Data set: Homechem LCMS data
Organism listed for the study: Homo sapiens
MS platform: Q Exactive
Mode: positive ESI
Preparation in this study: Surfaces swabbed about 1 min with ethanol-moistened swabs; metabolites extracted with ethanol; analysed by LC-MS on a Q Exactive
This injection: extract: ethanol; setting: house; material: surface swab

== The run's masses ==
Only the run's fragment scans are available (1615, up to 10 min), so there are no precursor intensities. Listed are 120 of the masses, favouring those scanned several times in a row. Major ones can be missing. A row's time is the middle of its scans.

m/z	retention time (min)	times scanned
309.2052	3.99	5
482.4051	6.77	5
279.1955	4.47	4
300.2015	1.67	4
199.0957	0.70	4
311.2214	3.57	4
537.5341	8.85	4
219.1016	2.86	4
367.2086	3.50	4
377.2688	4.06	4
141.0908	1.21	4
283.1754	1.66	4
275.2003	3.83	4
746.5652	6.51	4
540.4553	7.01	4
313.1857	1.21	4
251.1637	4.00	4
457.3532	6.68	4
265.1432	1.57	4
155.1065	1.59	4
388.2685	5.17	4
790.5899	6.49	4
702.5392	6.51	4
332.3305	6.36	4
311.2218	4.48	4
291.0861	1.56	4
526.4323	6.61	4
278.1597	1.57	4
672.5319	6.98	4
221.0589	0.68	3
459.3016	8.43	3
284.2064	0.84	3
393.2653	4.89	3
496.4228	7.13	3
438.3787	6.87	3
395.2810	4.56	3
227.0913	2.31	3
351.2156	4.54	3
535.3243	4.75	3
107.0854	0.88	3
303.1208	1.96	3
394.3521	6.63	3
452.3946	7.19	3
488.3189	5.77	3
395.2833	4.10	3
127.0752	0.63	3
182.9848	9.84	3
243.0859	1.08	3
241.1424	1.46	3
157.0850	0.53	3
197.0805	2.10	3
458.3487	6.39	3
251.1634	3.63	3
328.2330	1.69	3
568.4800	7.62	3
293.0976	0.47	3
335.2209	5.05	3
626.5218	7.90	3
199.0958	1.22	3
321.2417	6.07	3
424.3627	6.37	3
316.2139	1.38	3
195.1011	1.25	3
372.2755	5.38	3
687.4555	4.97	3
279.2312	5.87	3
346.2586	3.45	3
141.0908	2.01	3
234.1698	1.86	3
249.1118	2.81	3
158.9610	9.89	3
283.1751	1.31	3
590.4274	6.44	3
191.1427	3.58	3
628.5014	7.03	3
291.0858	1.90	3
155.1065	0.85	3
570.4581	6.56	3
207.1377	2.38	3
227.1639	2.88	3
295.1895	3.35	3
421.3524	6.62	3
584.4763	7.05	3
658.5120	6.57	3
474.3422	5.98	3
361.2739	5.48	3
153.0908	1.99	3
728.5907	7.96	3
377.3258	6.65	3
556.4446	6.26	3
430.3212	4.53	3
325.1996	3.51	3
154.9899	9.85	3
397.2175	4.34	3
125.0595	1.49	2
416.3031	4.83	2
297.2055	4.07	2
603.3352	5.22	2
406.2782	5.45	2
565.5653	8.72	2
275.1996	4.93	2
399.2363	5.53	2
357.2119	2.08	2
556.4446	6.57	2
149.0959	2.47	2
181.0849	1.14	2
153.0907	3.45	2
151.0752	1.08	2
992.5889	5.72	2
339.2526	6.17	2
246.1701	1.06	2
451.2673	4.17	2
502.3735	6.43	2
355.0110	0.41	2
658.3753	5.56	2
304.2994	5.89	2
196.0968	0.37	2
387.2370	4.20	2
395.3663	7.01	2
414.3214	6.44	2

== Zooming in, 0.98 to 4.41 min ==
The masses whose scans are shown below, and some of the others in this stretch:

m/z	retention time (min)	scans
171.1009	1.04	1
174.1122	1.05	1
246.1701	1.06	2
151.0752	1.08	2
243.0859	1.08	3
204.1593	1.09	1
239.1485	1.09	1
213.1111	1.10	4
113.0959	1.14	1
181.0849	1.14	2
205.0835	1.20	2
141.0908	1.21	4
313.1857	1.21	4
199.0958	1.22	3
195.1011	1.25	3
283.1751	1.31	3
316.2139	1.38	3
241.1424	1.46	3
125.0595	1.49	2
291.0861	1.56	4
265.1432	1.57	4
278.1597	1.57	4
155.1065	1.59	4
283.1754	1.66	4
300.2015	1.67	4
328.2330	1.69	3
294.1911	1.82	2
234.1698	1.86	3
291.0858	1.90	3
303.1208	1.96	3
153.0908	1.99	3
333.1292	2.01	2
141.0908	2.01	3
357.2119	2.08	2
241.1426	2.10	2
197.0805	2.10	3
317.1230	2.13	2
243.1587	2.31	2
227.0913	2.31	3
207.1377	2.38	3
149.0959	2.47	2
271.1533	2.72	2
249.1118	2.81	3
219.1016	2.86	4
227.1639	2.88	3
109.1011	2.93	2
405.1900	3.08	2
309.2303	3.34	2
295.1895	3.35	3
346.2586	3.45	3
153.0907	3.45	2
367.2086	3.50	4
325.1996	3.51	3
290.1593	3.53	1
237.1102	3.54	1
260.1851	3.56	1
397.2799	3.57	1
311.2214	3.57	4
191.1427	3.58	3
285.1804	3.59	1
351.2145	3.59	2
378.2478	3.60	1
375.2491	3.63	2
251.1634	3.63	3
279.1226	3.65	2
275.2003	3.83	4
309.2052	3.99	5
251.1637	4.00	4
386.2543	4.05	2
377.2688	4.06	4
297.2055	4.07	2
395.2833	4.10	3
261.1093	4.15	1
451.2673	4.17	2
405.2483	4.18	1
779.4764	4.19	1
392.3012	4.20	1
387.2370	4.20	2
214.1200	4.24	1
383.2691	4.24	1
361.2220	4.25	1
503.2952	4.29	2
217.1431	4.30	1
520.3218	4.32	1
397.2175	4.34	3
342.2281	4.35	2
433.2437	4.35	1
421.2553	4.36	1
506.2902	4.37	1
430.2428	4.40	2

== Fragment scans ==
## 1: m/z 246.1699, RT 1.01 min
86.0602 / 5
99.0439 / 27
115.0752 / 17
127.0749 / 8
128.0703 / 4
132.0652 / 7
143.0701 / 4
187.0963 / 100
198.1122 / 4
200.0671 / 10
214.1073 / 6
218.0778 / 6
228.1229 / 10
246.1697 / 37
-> Ion C12H24NO4+, likely [M]+ of C12H24NO4; structure open. (p = 0.88). Class: Organonitrogen compounds.
Peak formulas, by exact mass: 246.1697 precursor; 198.1122 C10H16NO3+; 187.0963 C9H15O4+ (C3H9N lost); 143.0701 C7H11O3+; 132.0652 C5H10NO3+; 127.0749 C7H11O2+; 115.0752 C6H11O2+; 99.0439 C5H7O2+; 86.0602 C4H8NO+

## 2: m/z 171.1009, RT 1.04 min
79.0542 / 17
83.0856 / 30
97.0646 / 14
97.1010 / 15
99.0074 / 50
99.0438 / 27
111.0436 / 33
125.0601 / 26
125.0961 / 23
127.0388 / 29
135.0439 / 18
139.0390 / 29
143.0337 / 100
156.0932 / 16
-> Ion C9H15O3+, likely [M+H]+ of C9H14O3; structure open. (p = 0.81).
Ranked candidates for C9H14O3 [M+H]+: 4-hydroxybut-2-enyl 2-methylbut-2-enoate, CC=C(C)C(=O)OCC=CCO 0.16; 4-hydroxybut-2-enyl 3-methylbut-2-enoate, CC(C)=CC(=O)OCC=CCO 0.07; 2-(Diethoxymethyl)furan, CCOC(OCC)c1ccco1 0.04; not listed 0.73
Peak formulas, by exact mass: 127.0388 C6H7O3+ (C3H8 lost); 125.0961 C8H13O+ (CH2O2 lost); 125.0601 C7H9O2+ (C2H6O lost); 111.0436 C6H7O2+ (C3H8O lost); 99.0438 C5H7O2+ (C4H8O lost); 99.0074 C4H3O3+ (C5H12 lost); 97.1010 C7H13+ (C2H2O3 lost); 97.0646 C6H9O+ (C3H6O2 lost); 83.0856 C6H11+ (C3H4O3 lost); 79.0542 C6H7+ (C3H8O3 lost)

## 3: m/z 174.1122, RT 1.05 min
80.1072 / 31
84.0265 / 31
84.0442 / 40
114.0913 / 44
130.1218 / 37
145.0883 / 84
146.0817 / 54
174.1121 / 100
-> Ion C8H16NO3+, likely [M+H]+ of C8H15NO3; structure open. (p = 0.99).
Ranked candidates for C8H15NO3 [M+H]+: 6-Acetamidohexanoic acid, CC(=O)NCCCCCC(=O)O 0.34; 2-[(2S)-5,5-dimethylmorpholin-2-yl]acetic acid, CC1(C)COC(CC(=O)O)CN1 0.07; methyl 2-(azetidin-1-yl)-3-methoxypropanoate, COCC(C(=O)OC)N1CCC1 0.03; not listed 0.56
Peak formulas, by exact mass: 174.1121 precursor; 146.0817 C6H12NO3+ (C2H4 lost); 130.1218 C7H16NO+ (CO2 lost); 114.0913 C6H12NO+ (C2H4O2 lost); 84.0442 C4H6NO+ (C4H10O2 lost)

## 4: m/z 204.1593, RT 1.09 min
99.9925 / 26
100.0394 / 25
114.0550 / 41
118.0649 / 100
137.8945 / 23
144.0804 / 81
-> Tentative composition C10H22NO3+.

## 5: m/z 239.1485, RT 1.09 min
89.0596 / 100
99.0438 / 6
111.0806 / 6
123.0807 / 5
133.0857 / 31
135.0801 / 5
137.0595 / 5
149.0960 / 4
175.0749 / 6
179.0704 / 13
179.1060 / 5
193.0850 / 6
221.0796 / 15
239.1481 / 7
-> Tentatively pentaethylene glycol, OCCOCCOCCOCCOCCO or a related isomer (C10H22O6, [M+H]+). (p = 0.65). Class: Organooxygen compounds.
Ranked candidates for C10H22O6 [M+H]+: pentaethylene glycol, OCCOCCOCCOCCOCCO 0.43; 2-[2-[1-[2-(2-hydroxyethoxy)ethoxy]ethoxy]ethoxy]ethanol, CC(OCCOCCO)OCCOCCO 0.03; not listed 0.54
Peak formulas, by exact mass: 239.1481 precursor; 149.0960 C10H13O+; 137.0595 C8H9O2+; 135.0801 C9H11O+; 133.0857 C6H13O3+; 123.0807 C8H11O+; 111.0806 C7H11O+; 99.0438 C5H7O2+; 89.0596 C4H9O2+

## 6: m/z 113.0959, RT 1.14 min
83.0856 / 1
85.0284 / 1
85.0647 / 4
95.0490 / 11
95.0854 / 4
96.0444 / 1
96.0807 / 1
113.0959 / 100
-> Ion C7H13O+, likely [M+H]+ of C7H12O; structure open.

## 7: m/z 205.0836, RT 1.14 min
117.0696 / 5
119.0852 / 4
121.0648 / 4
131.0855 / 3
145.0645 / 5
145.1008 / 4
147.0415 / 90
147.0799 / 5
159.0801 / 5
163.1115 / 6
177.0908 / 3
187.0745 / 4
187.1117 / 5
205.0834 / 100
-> Tentative composition C10H14NaO3+. (p = 0.73).
Ranked candidates for C10H14O3 [M+Na]+: 2,2,6-trimethyl-7,7a-dihydro-3aH-1,3-benzodioxol-4-one, CC1=CC(=O)C2OC(C)(C)OC2C1 0.09; 2,2-dimethyl-4,4a,8,8a-tetrahydro-1,3-benzodioxin-5-one, CC1(C)OCC2C(=O)C=CCC2O1 0.07; 5-[(4S)-2,2-dimethyl-1,3-dioxolan-4-yl]penta-2,4-dienal, CC1(C)OCC(C=CC=CC=O)O1 0.06; 2,2,3a-trimethyl-4,7a-dihydro-1,3-benzodioxol-5-one, CC1(C)OC2C=CC(=O)CC2(C)O1 0.04; 2,2,7a-trimethyl-3a,4-dihydro-1,3-benzodioxol-5-one, CC1(C)OC2CC(=O)C=CC2(C)O1 0.03; not listed 0.71
Peak formulas, by exact mass: 205.0834 precursor; 147.0799 C10H11O+; 147.0415 C7H8NaO2+ (C3H6O lost); 145.0645 C10H9O+; 121.0648 C8H9O+ (C2H5NaO2 lost); 119.0852 C9H11+ (CH3NaO3 lost); 117.0696 C9H9+

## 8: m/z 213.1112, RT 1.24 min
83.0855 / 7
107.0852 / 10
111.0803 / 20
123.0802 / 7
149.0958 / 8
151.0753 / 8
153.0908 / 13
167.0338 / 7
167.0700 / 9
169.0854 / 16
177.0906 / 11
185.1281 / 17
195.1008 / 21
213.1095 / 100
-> Mass differences fit H2O to 195.1008, 2 H2O to 177.0906, C2H6O to 167.0700, C2H4O2 to 153.0908. By mass alone: 149.0958 C10H13O+, 123.0802 C8H11O+, 111.0803 C7H11O+, 107.0852 C8H11+, 83.0855 C6H11+.

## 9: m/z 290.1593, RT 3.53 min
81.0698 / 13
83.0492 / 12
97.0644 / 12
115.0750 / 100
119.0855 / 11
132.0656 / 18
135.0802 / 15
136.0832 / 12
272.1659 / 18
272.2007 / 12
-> Tentative composition C13H24NO6+. (p = 0.80).
Peak formulas, by exact mass: 135.0802 C9H11O+; 132.0656 C5H10NO3+; 119.0855 C9H11+; 115.0750 C6H11O2+; 97.0644 C6H9O+; 83.0492 C5H7O+; 81.0698 C6H9+

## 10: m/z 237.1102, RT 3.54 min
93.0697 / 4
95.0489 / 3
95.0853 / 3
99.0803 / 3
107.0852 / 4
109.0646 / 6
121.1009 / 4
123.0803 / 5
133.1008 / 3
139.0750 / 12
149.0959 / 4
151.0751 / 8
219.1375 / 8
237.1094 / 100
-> Ion C11H18NaO4+, likely [M+Na]+ of C11H18O4; structure open. Another ion of the same compound would help confirm this. (p = 0.81).
Peak formulas, by exact mass: 237.1094 precursor; 151.0751 C9H11O2+; 149.0959 C10H13O+; 139.0750 C8H11O2+ (C3H7NaO2 lost); 133.1008 C10H13+; 123.0803 C8H11O+; 121.1009 C9H13+; 109.0646 C7H9O+; 107.0852 C8H11+; 99.0803 C6H11O+; 95.0853 C7H11+; 95.0489 C6H7O+; 93.0697 C7H9+

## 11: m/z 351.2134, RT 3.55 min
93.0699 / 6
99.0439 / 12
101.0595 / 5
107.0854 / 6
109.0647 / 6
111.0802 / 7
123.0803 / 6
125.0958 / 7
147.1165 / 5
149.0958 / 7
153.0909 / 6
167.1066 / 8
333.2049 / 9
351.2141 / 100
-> Ion C18H32NaO5+, likely [M+Na]+ of C18H32O5; structure open. This scan alone may not settle the call. (p = 0.88).
Ranked candidates for C18H32O5 [M+Na]+: 12-(5-ethyloxolan-2-yl)-7,12-dihydroxydodec-9-enoic acid, CCC1CCC(C(O)CC=CCC(O)CCCCCC(=O)O)O1 0.11; CCC(O)C1CC(O)C(CC=CCCCCCCCC(=O)O)O1 0.04; not listed 0.85
Peak formulas, by exact mass: 351.2141 precursor; 167.1066 C10H15O2+; 153.0909 C9H13O2+; 149.0958 C10H13O+; 147.1165 C11H15+; 125.0958 C8H13O+; 123.0803 C8H11O+; 111.0802 C7H11O+; 109.0647 C7H9O+; 107.0854 C8H11+; 101.0595 C5H9O2+; 99.0439 C5H7O2+; 93.0699 C7H9+

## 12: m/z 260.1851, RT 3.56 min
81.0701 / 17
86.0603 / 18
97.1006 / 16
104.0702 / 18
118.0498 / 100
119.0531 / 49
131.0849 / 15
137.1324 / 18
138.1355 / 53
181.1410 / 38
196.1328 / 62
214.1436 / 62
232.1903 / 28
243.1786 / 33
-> Tentative composition C13H26NO4+. (p = 0.81).
Peak formulas, by exact mass: 232.1903 C12H26NO3+ (CO lost); 214.1436 C11H20NO3+ (C2H6O lost); 196.1328 C11H18NO2+; 137.1324 C10H17+; 131.0849 C10H11+; 118.0498 C4H8NO3+; 104.0702 C4H10NO2+; 97.1006 C7H13+; 86.0603 C4H8NO+; 81.0701 C6H9+

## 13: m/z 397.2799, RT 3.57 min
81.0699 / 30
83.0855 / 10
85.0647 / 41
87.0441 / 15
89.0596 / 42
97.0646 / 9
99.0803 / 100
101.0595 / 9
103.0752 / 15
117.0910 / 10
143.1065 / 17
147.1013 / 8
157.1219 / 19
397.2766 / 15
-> Ion C19H41O8+, likely [M+H]+ of C19H40O8; structure open. This scan alone may not settle the call. (p = 0.79).
Ranked candidates for C19H40O8 [M+H]+: CC(CO)OCC(C)OCC(C)OCC(C)OCC(C)OCCOCCO (in silico) 0.05; COCC(O)COC(C)COC(C)COC(C)COC(C)COC(C)CO 0.05; not listed 0.90
Peak formulas, by exact mass: 397.2766 precursor; 157.1219 C9H17O2+; 147.1013 C7H15O3+; 143.1065 C8H15O2+; 117.0910 C6H13O2+; 103.0752 C5H11O2+; 101.0595 C5H9O2+; 99.0803 C6H11O+; 97.0646 C6H9O+; 89.0596 C4H9O2+; 87.0441 C4H7O2+; 85.0647 C5H9O+; 83.0855 C6H11+; 81.0699 C6H9+

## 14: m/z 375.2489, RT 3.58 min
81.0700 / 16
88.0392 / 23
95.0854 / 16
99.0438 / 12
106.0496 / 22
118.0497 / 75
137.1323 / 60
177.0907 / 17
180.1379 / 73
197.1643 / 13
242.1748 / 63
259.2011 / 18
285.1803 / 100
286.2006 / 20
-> Ion C18H35N2O6+, likely [M+H]+ of C18H34N2O6; structure open. This scan alone may not settle the call. (p = 0.87).
Peak formulas, by exact mass: 286.2006 C15H28NO4+ (C3H7NO2 lost); 285.1803 C14H25N2O4+ (C4H10O2 lost); 259.2011 C13H27N2O3+; 242.1748 C13H24NO3+; 197.1643 C11H21N2O+; 180.1379 C11H18NO+; 177.0907 C11H13O2+; 137.1323 C10H17+; 118.0497 C4H8NO3+; 106.0496 C3H8NO3+; 99.0438 C5H7O2+; 95.0854 C7H11+; 88.0392 C3H6NO2+; 81.0700 C6H9+

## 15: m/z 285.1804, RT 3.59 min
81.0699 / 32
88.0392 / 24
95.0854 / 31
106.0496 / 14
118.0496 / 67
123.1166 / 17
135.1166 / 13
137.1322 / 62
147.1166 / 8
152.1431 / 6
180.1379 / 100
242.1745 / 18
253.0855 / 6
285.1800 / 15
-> Ion C14H25N2O4+, likely [M+H]+ of C14H24N2O4; structure open. (p = 0.87).
Ranked candidates for C14H24N2O4 [M+H]+: CC1(C)CC(N=C=O)CC(C)(CNC(=O)OCCO)C1 0.26; not listed 0.74
Peak formulas, by exact mass: 285.1800 precursor; 242.1745 C13H24NO3+ (HNCO lost); 180.1379 C11H18NO+; 152.1431 C10H18N+; 147.1166 C11H15+; 137.1322 C10H17+; 135.1166 C10H15+; 123.1166 C9H15+; 118.0496 C4H8NO3+; 106.0496 C3H8NO3+; 95.0854 C7H11+; 88.0392 C3H6NO2+; 81.0699 C6H9+

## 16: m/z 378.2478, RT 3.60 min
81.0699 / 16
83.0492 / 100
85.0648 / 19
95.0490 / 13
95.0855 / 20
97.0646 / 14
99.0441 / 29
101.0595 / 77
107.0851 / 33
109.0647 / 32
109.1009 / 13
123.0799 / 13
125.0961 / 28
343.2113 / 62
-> Ion C18H36NO7+, likely [M+NH4]+ of C18H32O7; structure open. (p = 0.79).
Peak formulas, by exact mass: 343.2113 C18H31O6+ (H2O + NH3 lost); 125.0961 C8H13O+; 123.0799 C8H11O+; 109.1009 C8H13+; 109.0647 C7H9O+; 107.0851 C8H11+; 101.0595 C5H9O2+; 99.0441 C5H7O2+; 97.0646 C6H9O+; 95.0855 C7H11+; 95.0490 C6H7O+; 85.0648 C5H9O+; 83.0492 C5H7O+; 81.0699 C6H9+

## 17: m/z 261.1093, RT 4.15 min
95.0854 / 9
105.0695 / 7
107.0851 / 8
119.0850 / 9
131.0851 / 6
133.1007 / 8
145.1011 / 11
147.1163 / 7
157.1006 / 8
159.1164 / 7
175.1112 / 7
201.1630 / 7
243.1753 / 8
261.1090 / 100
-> Ion C13H18NaO4+, likely [M+Na]+ of C13H18O4; structure open. (p = 0.80).
Peak formulas, by exact mass: 261.1090 precursor; 175.1112 C12H15O+ (CH3NaO3 lost); 159.1164 C12H15+; 157.1006 C12H13+; 147.1163 C11H15+; 145.1011 C11H13+; 133.1007 C10H13+; 131.0851 C10H11+; 119.0850 C9H11+; 107.0851 C8H11+; 105.0695 C8H9+; 95.0854 C7H11+

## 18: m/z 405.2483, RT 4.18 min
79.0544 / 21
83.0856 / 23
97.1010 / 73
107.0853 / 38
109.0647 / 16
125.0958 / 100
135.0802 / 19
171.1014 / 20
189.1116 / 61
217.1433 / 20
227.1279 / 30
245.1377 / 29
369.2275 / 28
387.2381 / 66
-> Tentative composition C20H37O8+.
Peak formulas, by exact mass: 387.2381 C20H35O7+ (H2O lost); 369.2275 C20H33O6+ (2 H2O lost); 245.1377 C12H21O5+; 227.1279 C12H19O4+; 217.1433 C11H21O4+; 189.1116 C9H17O4+; 171.1014 C9H15O3+; 135.0802 C9H11O+; 125.0958 C8H13O+; 109.0647 C7H9O+; 107.0853 C8H11+; 97.1010 C7H13+; 83.0856 C6H11+; 79.0544 C6H7+

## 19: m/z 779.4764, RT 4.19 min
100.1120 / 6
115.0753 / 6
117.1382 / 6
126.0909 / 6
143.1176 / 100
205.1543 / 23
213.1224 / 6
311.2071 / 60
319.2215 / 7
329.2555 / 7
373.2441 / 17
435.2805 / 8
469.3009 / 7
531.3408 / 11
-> By mass alone: 143.1176 C7H15N2O+, 117.1382 C6H17N2+, 115.0753 C6H11O2+, 100.1120 C6H14N+.

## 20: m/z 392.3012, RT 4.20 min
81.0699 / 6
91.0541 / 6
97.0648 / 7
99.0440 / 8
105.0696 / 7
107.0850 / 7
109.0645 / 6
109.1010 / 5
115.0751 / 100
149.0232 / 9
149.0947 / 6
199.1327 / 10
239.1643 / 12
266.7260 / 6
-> By mass alone: 115.0751 C6H11O2+, 109.1010 C8H13+, 109.0645 C7H9O+, 107.0850 C8H11+, 105.0696 C8H9+, 99.0440 C5H7O2+, 97.0648 C6H9O+, 91.0541 C7H7+, 81.0699 C6H9+. Candidate ion formulas, none certain: C20H42NO6+, score 0.19.

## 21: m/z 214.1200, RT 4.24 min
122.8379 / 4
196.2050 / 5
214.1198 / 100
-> The ion is C12H17NNaO+. Another ion of the same compound would help confirm this.

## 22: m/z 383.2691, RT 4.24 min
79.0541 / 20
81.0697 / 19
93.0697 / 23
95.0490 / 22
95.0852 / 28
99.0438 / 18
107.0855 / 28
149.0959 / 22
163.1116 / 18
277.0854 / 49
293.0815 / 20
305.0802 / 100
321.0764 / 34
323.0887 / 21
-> Tentative composition C24H35N2O2+. This scan alone may not settle the call. (p = 0.82).
Peak formulas, by exact mass: 163.1116 C11H15O+; 149.0959 C10H13O+; 107.0855 C8H11+; 99.0438 C5H7O2+; 95.0852 C7H11+; 95.0490 C6H7O+; 93.0697 C7H9+; 81.0697 C6H9+; 79.0541 C6H7+

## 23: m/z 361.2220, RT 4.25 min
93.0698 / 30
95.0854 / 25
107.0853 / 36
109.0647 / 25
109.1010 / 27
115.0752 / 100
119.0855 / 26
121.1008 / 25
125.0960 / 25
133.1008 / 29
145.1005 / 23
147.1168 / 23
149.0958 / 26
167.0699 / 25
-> Tentative composition C18H33O7+. Another ion of the same compound would help confirm this. (p = 0.51).
Peak formulas, by exact mass: 167.0699 C9H11O3+; 149.0958 C10H13O+; 147.1168 C11H15+; 145.1005 C11H13+; 133.1008 C10H13+; 125.0960 C8H13O+; 121.1008 C9H13+; 119.0855 C9H11+; 115.0752 C6H11O2+; 109.1010 C8H13+; 109.0647 C7H9O+; 107.0853 C8H11+; 95.0854 C7H11+; 93.0698 C7H9+

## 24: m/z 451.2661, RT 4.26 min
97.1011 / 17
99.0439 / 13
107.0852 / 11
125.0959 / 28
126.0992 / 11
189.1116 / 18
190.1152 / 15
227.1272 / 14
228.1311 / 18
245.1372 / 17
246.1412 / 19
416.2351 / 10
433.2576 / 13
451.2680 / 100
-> By mass alone: 125.0959 C8H13O+, 107.0852 C8H11+, 99.0439 C5H7O2+, 97.1011 C7H13+.

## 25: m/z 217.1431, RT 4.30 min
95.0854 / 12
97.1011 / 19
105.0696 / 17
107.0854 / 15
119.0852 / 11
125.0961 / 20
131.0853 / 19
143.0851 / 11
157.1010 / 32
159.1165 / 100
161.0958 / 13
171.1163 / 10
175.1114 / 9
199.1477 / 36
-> Ion C11H21O4+, likely [M+H]+ of C11H20O4; structure open.

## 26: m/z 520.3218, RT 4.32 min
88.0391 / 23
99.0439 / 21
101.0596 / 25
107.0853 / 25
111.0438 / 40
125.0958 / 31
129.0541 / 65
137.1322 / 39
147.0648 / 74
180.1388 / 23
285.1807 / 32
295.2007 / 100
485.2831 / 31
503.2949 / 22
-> Tentative composition C24H46N3O9+. Another ion of the same compound would help confirm this. (p = 0.71).
Peak formulas, by exact mass: 503.2949 C24H43N2O9+ (NH3 lost); 485.2831 C24H41N2O8+ (H2O + NH3 lost); 295.2007 C16H27N2O3+; 285.1807 C14H25N2O4+; 180.1388 C11H18NO+; 147.0648 C6H11O4+; 137.1322 C10H17+; 129.0541 C6H9O3+; 125.0958 C8H13O+; 111.0438 C6H7O2+; 107.0853 C8H11+; 101.0596 C5H9O2+; 99.0439 C5H7O2+; 88.0391 C3H6NO2+

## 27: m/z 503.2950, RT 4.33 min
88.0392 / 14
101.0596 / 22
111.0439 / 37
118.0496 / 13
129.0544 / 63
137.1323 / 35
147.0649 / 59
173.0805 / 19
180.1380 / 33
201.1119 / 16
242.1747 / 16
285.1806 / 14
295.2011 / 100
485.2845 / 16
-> Ion C24H43N2O9+, likely [M+H]+ of C24H42N2O9; structure open. (p = 0.71).
Peak formulas, by exact mass: 485.2845 C24H41N2O8+ (H2O lost); 295.2011 C16H27N2O3+; 285.1806 C14H25N2O4+; 242.1747 C13H24NO3+; 201.1119 C10H17O4+; 180.1380 C11H18NO+; 173.0805 C8H13O4+; 147.0649 C6H11O4+; 137.1323 C10H17+; 129.0544 C6H9O3+; 118.0496 C4H8NO3+; 111.0439 C6H7O2+; 101.0596 C5H9O2+; 88.0392 C3H6NO2+

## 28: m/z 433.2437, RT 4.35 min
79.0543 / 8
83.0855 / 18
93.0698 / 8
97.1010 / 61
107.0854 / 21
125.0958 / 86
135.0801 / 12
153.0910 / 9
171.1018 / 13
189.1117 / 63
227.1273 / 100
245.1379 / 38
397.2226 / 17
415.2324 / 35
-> Probably not a sample metabolite as such: magnesium adduct ion, MgC18H39N3O5S+. (p = 0.54)

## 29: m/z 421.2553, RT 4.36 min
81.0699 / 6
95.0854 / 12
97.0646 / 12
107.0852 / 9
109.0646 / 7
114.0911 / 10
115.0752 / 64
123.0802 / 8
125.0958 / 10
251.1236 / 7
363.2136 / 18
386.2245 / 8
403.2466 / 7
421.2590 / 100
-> By mass alone: 125.0958 C8H13O+, 123.0802 C8H11O+, 115.0752 C6H11O2+, 114.0911 C6H12NO+, 109.0646 C7H9O+, 107.0852 C8H11+, 97.0646 C6H9O+, 95.0854 C7H11+, 81.0699 C6H9+. Candidate ion formulas, none certain: C19H37N2O8+, score 0.30.

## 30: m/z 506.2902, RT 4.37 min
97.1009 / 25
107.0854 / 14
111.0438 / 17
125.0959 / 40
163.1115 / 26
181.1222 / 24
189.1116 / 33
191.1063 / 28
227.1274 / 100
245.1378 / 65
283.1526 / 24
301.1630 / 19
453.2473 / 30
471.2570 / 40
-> By mass alone: 163.1115 C11H15O+, 125.0959 C8H13O+, 111.0438 C6H7O2+, 107.0854 C8H11+, 97.1009 C7H13+.

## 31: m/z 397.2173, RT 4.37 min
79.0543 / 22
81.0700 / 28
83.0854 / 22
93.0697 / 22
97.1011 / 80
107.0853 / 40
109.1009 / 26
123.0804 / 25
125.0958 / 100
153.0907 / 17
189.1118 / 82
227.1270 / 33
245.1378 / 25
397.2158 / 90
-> By mass alone: 125.0958 C8H13O+, 123.0804 C8H11O+, 109.1009 C8H13+, 107.0853 C8H11+, 97.1011 C7H13+, 93.0697 C7H9+, 83.0854 C6H11+, 81.0700 C6H9+, 79.0543 C6H7+. Candidate ion formulas, none certain: C16H33N2O9+, score 0.36.

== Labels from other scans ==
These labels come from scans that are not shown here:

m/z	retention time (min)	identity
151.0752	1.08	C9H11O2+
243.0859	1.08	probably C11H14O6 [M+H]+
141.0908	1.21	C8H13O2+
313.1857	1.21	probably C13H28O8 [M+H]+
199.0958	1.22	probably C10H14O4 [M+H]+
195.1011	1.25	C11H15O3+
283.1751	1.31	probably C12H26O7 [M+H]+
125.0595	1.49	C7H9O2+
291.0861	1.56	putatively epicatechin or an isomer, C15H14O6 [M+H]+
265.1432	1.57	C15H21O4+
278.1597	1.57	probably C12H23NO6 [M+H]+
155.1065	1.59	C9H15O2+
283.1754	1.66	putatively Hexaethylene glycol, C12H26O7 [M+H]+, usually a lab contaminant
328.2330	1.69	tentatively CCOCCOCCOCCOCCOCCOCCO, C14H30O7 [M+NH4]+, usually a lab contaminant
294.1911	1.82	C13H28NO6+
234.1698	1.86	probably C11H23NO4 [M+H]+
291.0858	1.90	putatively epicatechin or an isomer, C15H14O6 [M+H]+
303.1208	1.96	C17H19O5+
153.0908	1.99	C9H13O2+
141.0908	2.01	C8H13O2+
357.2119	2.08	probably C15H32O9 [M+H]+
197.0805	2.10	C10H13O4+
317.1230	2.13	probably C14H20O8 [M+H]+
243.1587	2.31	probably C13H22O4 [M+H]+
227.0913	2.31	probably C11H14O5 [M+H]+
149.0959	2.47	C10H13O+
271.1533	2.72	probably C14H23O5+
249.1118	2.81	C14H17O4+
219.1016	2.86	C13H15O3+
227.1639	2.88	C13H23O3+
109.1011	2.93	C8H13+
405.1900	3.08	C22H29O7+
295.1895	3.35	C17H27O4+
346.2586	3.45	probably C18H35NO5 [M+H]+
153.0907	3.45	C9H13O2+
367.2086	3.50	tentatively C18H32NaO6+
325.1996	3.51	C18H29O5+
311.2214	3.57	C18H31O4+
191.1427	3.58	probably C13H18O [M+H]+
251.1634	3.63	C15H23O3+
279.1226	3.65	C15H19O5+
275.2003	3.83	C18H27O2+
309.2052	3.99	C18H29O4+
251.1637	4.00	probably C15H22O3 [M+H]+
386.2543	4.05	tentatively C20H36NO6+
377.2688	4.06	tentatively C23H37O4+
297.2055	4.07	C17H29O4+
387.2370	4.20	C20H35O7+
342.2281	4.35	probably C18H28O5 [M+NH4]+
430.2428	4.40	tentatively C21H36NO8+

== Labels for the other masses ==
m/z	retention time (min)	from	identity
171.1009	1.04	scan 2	probably C9H14O3 [M+H]+
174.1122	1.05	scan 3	probably C8H15NO3 [M+H]+
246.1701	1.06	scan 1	probably C12H24NO4 [M]+
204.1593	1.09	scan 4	tentatively C10H22NO3+
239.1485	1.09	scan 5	tentatively pentaethylene glycol or an isomer, C10H22O6 [M+H]+, usually a lab contaminant
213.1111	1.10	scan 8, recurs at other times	no label (perhaps background, or a peak's tail)
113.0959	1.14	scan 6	probably C7H12O [M+H]+
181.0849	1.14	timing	probably [M+H-H2O]+ of the molecule that gives 199.0958 (C10H14O4)
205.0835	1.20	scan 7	tentatively C10H14NaO3+
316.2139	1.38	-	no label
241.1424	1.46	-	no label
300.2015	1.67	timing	probably [M+NH4]+ of the molecule that gives 283.1754 (putatively Hexaethylene glycol), usually a lab contaminant
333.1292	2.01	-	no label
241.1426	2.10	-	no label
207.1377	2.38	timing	probably [M+H-2H2O]+ of the molecule that gives 243.1587 (C13H22O4)
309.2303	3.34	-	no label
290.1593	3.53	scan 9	tentatively C13H24NO6+
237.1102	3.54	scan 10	probably C11H18O4 [M+Na]+
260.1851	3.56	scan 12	tentatively C13H26NO4+
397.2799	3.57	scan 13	probably C19H40O8 [M+H]+
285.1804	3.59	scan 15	probably C14H24N2O4 [M+H]+
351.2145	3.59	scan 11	probably C18H32O5 [M+Na]+
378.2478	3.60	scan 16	probably C18H32O7 [M+NH4]+
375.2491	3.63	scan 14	probably C18H34N2O6 [M+H]+
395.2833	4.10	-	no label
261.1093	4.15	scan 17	probably C13H18O4 [M+Na]+
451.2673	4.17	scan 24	no label
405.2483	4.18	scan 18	tentatively C20H37O8+
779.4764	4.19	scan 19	no label
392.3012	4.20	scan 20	no label
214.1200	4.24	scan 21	probably C12H17NNaO+
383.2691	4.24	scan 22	tentatively C24H35N2O2+
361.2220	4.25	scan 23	tentatively C18H33O7+
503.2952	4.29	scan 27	probably C24H42N2O9 [M+H]+
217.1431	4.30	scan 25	probably C11H20O4 [M+H]+
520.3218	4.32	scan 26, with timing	probably [M+NH4]+ of the molecule that gives 503.2952 (C24H42N2O9)
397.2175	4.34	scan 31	no label
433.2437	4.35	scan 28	probably a magnesium adduct ion
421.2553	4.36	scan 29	no label
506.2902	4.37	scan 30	no label

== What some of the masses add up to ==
- At 1.22 min, 2 masses probably come from one molecule, C10H14O4: 199.0958 [M+H]+ and 181.0849 [M+H-H2O]+.
- At 1.66 min, 2 masses probably come from one molecule, putatively Hexaethylene glycol (C12H26O7), usually a lab contaminant: 283.1754 [M+H]+ and 300.2015 [M+NH4]+.
- At 2.31 min, 2 masses probably come from one molecule, C13H22O4: 243.1587 [M+H]+ and 207.1377 [M+H-2H2O]+.
- At 4.29 min, 2 masses probably come from one molecule, C24H42N2O9: 503.2952 [M+H]+ and 520.3218 [M+NH4]+.